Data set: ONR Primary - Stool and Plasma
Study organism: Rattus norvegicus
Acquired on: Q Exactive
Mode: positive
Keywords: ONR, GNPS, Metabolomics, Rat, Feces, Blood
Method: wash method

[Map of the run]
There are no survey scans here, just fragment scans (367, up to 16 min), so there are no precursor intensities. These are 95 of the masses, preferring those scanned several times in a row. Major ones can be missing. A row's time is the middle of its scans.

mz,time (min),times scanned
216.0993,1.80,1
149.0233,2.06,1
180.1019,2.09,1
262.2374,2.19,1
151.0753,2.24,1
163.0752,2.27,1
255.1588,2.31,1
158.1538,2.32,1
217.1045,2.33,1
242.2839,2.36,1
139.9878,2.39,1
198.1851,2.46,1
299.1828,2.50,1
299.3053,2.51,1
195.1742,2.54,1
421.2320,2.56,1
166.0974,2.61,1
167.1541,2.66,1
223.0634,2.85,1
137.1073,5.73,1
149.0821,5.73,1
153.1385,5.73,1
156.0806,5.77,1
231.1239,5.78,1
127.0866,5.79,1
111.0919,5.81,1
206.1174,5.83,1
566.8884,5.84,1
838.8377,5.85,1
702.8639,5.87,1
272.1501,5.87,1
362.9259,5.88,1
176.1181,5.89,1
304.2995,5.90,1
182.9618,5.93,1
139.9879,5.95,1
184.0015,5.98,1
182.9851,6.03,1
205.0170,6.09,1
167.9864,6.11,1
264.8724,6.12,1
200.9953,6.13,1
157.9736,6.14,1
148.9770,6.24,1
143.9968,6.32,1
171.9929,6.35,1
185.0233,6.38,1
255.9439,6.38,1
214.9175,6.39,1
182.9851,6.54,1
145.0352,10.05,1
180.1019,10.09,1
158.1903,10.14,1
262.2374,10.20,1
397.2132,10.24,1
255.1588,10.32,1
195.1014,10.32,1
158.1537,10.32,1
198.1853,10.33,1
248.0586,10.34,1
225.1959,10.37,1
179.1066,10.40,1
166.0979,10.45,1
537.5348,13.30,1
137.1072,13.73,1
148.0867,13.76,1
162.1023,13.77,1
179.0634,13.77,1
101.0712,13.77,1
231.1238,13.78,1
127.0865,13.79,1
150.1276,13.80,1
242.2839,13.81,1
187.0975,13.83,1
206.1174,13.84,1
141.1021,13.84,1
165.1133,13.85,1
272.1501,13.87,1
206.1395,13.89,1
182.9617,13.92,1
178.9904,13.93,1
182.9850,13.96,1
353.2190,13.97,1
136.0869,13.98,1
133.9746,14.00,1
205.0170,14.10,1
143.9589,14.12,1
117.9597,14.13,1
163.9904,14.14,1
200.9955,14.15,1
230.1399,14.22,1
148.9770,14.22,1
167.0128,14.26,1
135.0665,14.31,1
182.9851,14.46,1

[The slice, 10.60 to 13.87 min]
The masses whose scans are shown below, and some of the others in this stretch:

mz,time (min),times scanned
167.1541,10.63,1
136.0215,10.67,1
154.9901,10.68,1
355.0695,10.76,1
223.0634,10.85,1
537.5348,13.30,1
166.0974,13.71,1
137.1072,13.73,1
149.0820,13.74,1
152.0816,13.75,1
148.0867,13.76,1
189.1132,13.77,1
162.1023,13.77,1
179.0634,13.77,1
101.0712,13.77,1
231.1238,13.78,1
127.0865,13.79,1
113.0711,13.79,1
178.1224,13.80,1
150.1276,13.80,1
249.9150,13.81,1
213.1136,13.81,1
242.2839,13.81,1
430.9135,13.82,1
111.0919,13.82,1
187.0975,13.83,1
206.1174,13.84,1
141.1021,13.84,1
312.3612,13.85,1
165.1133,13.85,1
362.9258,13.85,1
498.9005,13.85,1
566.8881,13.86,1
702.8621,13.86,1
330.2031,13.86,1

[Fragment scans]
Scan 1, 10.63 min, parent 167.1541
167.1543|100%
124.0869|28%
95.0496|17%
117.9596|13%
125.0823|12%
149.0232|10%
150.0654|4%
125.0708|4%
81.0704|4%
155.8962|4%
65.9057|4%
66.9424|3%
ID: Small ions: 81.0704 C6H9+. Formula: undetermined. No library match.

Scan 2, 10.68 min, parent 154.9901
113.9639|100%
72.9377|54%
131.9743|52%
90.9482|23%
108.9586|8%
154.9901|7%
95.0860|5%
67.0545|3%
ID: Reads as inorganic or metal-containing ion. Estimated probability 0.80.

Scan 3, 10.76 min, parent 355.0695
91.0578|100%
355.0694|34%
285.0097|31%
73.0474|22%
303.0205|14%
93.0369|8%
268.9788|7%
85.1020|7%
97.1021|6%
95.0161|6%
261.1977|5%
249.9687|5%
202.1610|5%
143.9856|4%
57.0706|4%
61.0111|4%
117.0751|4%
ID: Reads as siloxane background ion. Estimated probability 0.95.

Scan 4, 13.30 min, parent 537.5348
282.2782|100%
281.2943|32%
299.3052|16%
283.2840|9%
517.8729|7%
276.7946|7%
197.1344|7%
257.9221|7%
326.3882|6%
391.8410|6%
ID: Composition C34H69N2O2+; not identified further. This scan alone may not settle the call.

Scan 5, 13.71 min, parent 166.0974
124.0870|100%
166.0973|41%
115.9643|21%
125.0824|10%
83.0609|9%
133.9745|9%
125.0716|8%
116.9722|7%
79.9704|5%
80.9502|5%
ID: Ion C8H12N3O+, likely [M+H]+ of C8H11N3O; structure open. This scan alone may not settle the call. Estimated probability 0.88.
Peaks:
166.0973 precursor
125.0716 C6H9N2O+
124.0870 C6H10N3+
83.0609 C4H7N2+

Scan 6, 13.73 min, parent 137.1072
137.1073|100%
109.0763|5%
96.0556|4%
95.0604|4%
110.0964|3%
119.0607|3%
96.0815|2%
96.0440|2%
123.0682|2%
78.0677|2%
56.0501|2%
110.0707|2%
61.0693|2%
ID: Composition C8H13N2+; not identified further.

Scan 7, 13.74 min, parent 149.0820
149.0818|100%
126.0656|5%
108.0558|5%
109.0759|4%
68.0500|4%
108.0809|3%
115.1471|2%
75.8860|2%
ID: Composition C7H9N4+; not identified further. Estimated probability 1.00.
Peaks:
149.0818 precursor
109.0759 C6H9N2+
108.0558 C5H6N3+
68.0500 C4H6N+

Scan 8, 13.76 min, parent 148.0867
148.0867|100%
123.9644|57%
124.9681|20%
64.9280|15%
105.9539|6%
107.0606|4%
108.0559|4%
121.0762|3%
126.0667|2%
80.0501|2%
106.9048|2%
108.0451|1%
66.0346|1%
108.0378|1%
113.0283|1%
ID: Ion C8H10N3+, likely [M+H]+ of C8H9N3; structure open.

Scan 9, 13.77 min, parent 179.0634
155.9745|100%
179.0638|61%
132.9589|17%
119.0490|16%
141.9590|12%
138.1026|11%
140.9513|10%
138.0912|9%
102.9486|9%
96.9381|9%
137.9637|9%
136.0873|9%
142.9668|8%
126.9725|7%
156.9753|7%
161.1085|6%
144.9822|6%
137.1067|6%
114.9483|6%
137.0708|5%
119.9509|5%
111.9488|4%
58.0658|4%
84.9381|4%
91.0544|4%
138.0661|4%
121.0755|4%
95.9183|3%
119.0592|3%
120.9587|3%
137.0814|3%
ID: Formula: undetermined. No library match.

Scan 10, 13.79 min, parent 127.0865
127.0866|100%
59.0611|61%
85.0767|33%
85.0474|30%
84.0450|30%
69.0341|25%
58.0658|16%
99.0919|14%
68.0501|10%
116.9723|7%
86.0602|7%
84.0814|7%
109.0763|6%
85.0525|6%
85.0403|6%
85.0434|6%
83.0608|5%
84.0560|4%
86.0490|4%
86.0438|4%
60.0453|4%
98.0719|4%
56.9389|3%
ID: Ion C6H11N2O+, likely [M+H]+ of C6H10N2O; structure open. Estimated probability 0.88.
Peaks:
127.0866 precursor
109.0763 C6H9N2+
99.0919 C5H11N2+
86.0602 C4H8NO+
85.0767 C4H9N2+
85.0403 C3H5N2O+
84.0814 C5H10N+
84.0450 C4H6NO+
83.0608 C4H7N2+
69.0341 C4H5O+
68.0501 C4H6N+
60.0453 C2H6NO+
59.0611 C2H7N2+
58.0658 C3H8N+
Possible structures for C6H10N2O [M+H]+ (probability):
0.27 2,4-dimethyl-4,5-dihydro-1H-pyrimidin-6-one, CC1=NC(C)CC(=O)N1
0.06 2-methyl-1,4,5,6-tetrahydro-1,3-diazepin-7-one, CC1=NCCCC(=O)N1
0.67 something else

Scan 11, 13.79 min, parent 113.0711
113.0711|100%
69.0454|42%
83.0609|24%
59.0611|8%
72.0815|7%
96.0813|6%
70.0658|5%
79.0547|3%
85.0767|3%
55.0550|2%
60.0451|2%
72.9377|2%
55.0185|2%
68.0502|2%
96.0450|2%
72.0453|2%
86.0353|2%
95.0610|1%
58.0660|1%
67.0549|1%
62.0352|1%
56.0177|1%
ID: [M+H]+ of C5H8N2O; a weak lead is OCCn1ccnc1 or something close to it. Estimated probability 0.51.
Peaks:
113.0711 precursor
85.0767 C4H9N2+
83.0609 C4H7N2+
70.0658 C4H8N+
69.0454 C3H5N2+
68.0502 C4H6N+
60.0451 C2H6NO+
59.0611 C2H7N2+
55.0550 C4H7+
55.0185 C3H3O+
Possible structures for C5H8N2O [M+H]+ (probability):
0.34 OCCn1ccnc1
0.66 something else

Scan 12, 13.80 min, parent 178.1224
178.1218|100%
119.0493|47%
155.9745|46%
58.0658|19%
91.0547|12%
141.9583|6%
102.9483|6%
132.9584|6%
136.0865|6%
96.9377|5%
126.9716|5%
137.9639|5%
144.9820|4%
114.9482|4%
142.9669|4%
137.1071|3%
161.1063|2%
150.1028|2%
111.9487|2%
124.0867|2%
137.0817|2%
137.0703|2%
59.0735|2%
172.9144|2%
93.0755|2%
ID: Ion C11H16NO+, likely [M]+ of C11H16NO; structure open.

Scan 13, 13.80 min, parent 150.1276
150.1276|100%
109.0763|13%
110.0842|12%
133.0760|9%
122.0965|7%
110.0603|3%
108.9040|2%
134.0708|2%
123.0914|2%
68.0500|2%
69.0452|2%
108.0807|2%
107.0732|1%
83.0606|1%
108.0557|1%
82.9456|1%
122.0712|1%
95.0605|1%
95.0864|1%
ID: Composition C10H16N+; not identified further.

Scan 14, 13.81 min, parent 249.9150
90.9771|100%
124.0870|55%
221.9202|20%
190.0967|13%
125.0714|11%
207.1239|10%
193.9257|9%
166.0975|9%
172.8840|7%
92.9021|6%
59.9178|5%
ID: Reads as inorganic or metal-containing ion. This scan alone may not settle the call. Estimated probability 0.78.

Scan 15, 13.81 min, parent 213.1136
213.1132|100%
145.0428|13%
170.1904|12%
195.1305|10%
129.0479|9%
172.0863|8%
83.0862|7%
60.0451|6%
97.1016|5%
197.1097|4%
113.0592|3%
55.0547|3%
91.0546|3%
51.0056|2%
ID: Best ion formula, uncertain: C12H13N4+. Another ion of the same compound would help confirm this.

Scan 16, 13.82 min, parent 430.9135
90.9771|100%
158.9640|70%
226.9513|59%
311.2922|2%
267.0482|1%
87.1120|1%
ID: Reads as salt cluster ion. Estimated probability 0.84.

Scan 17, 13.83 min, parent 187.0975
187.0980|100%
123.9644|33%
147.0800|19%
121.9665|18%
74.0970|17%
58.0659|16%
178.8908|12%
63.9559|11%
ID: Best ion formula, uncertain: C10H11N4+. Possibly formed in the source.

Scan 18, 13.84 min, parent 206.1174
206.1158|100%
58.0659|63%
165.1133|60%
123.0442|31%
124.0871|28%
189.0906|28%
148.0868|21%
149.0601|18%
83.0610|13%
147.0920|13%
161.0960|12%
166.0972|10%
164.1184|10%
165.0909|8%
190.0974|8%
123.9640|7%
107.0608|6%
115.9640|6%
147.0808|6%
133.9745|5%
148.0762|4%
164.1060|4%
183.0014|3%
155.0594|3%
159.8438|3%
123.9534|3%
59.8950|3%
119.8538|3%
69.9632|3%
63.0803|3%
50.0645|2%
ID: Mass differences fit NH3 to 189.0906, CH3NO to 161.0960. Small ions: 166.0972 C8H12N3O+, 164.1184 C9H14N3+, 148.0868 C8H10N3+, 147.0920 C9H11N2+, 123.0442 C7H7O2+, 83.0610 C4H7N2+, 58.0659 C3H8N+. Formula: undetermined. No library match.

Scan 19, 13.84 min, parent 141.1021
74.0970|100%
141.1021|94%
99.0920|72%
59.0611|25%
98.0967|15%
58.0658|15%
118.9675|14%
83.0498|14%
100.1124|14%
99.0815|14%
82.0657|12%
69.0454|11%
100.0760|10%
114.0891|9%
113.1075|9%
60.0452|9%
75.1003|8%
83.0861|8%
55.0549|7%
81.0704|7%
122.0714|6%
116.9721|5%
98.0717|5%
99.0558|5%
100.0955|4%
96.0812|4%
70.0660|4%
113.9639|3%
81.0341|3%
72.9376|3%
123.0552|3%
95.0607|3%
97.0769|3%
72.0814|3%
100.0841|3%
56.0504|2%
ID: Ion C7H13N2O+, likely [M+H]+ of C7H12N2O; structure open. Estimated probability 0.88.
Peaks:
141.1021 precursor
113.1075 C6H13N2+
100.0760 C5H10NO+
99.0920 C5H11N2+
99.0815 C6H11O+
99.0558 C4H7N2O+
98.0967 C6H12N+
83.0861 C6H11+
83.0498 C5H7O+
82.0657 C5H8N+
81.0704 C6H9+
74.0970 C4H12N+
69.0454 C3H5N2+
60.0452 C2H6NO+
59.0611 C2H7N2+
58.0658 C3H8N+
55.0549 C4H7+

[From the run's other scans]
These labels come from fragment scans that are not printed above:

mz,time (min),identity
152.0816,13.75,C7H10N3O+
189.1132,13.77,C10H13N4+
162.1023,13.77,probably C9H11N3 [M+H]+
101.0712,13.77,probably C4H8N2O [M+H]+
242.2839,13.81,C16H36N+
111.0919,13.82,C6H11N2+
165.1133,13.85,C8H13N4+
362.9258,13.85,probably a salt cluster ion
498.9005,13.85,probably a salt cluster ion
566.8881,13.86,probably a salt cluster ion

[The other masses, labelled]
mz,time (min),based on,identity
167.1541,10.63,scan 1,not assigned
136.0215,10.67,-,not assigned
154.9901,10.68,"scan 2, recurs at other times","probably an inorganic or metal-containing ion (perhaps background, or a peak's tail)"
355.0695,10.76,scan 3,probably a siloxane background ion
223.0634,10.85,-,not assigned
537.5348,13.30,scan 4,probably C34H69N2O2+
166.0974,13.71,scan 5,probably C8H11N3O [M+H]+
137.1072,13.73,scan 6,probably C8H13N2+
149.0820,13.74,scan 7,C7H9N4+
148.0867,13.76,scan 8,probably C8H9N3 [M+H]+
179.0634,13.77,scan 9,not assigned
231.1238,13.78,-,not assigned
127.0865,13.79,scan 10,probably C6H10N2O [M+H]+
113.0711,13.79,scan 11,"tentatively OCCn1ccnc1 or an isomer, C5H8N2O [M+H]+"
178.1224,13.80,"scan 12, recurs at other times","probably C11H16NO [M]+ (perhaps background, or a peak's tail)"
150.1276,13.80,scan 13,probably C10H16N+
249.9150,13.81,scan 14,probably an inorganic or metal-containing ion
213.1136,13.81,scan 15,tentatively C12H13N4+
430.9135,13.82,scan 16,probably a salt cluster ion
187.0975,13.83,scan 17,tentatively C10H11N4+
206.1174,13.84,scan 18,not assigned
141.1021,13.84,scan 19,probably C7H12N2O [M+H]+
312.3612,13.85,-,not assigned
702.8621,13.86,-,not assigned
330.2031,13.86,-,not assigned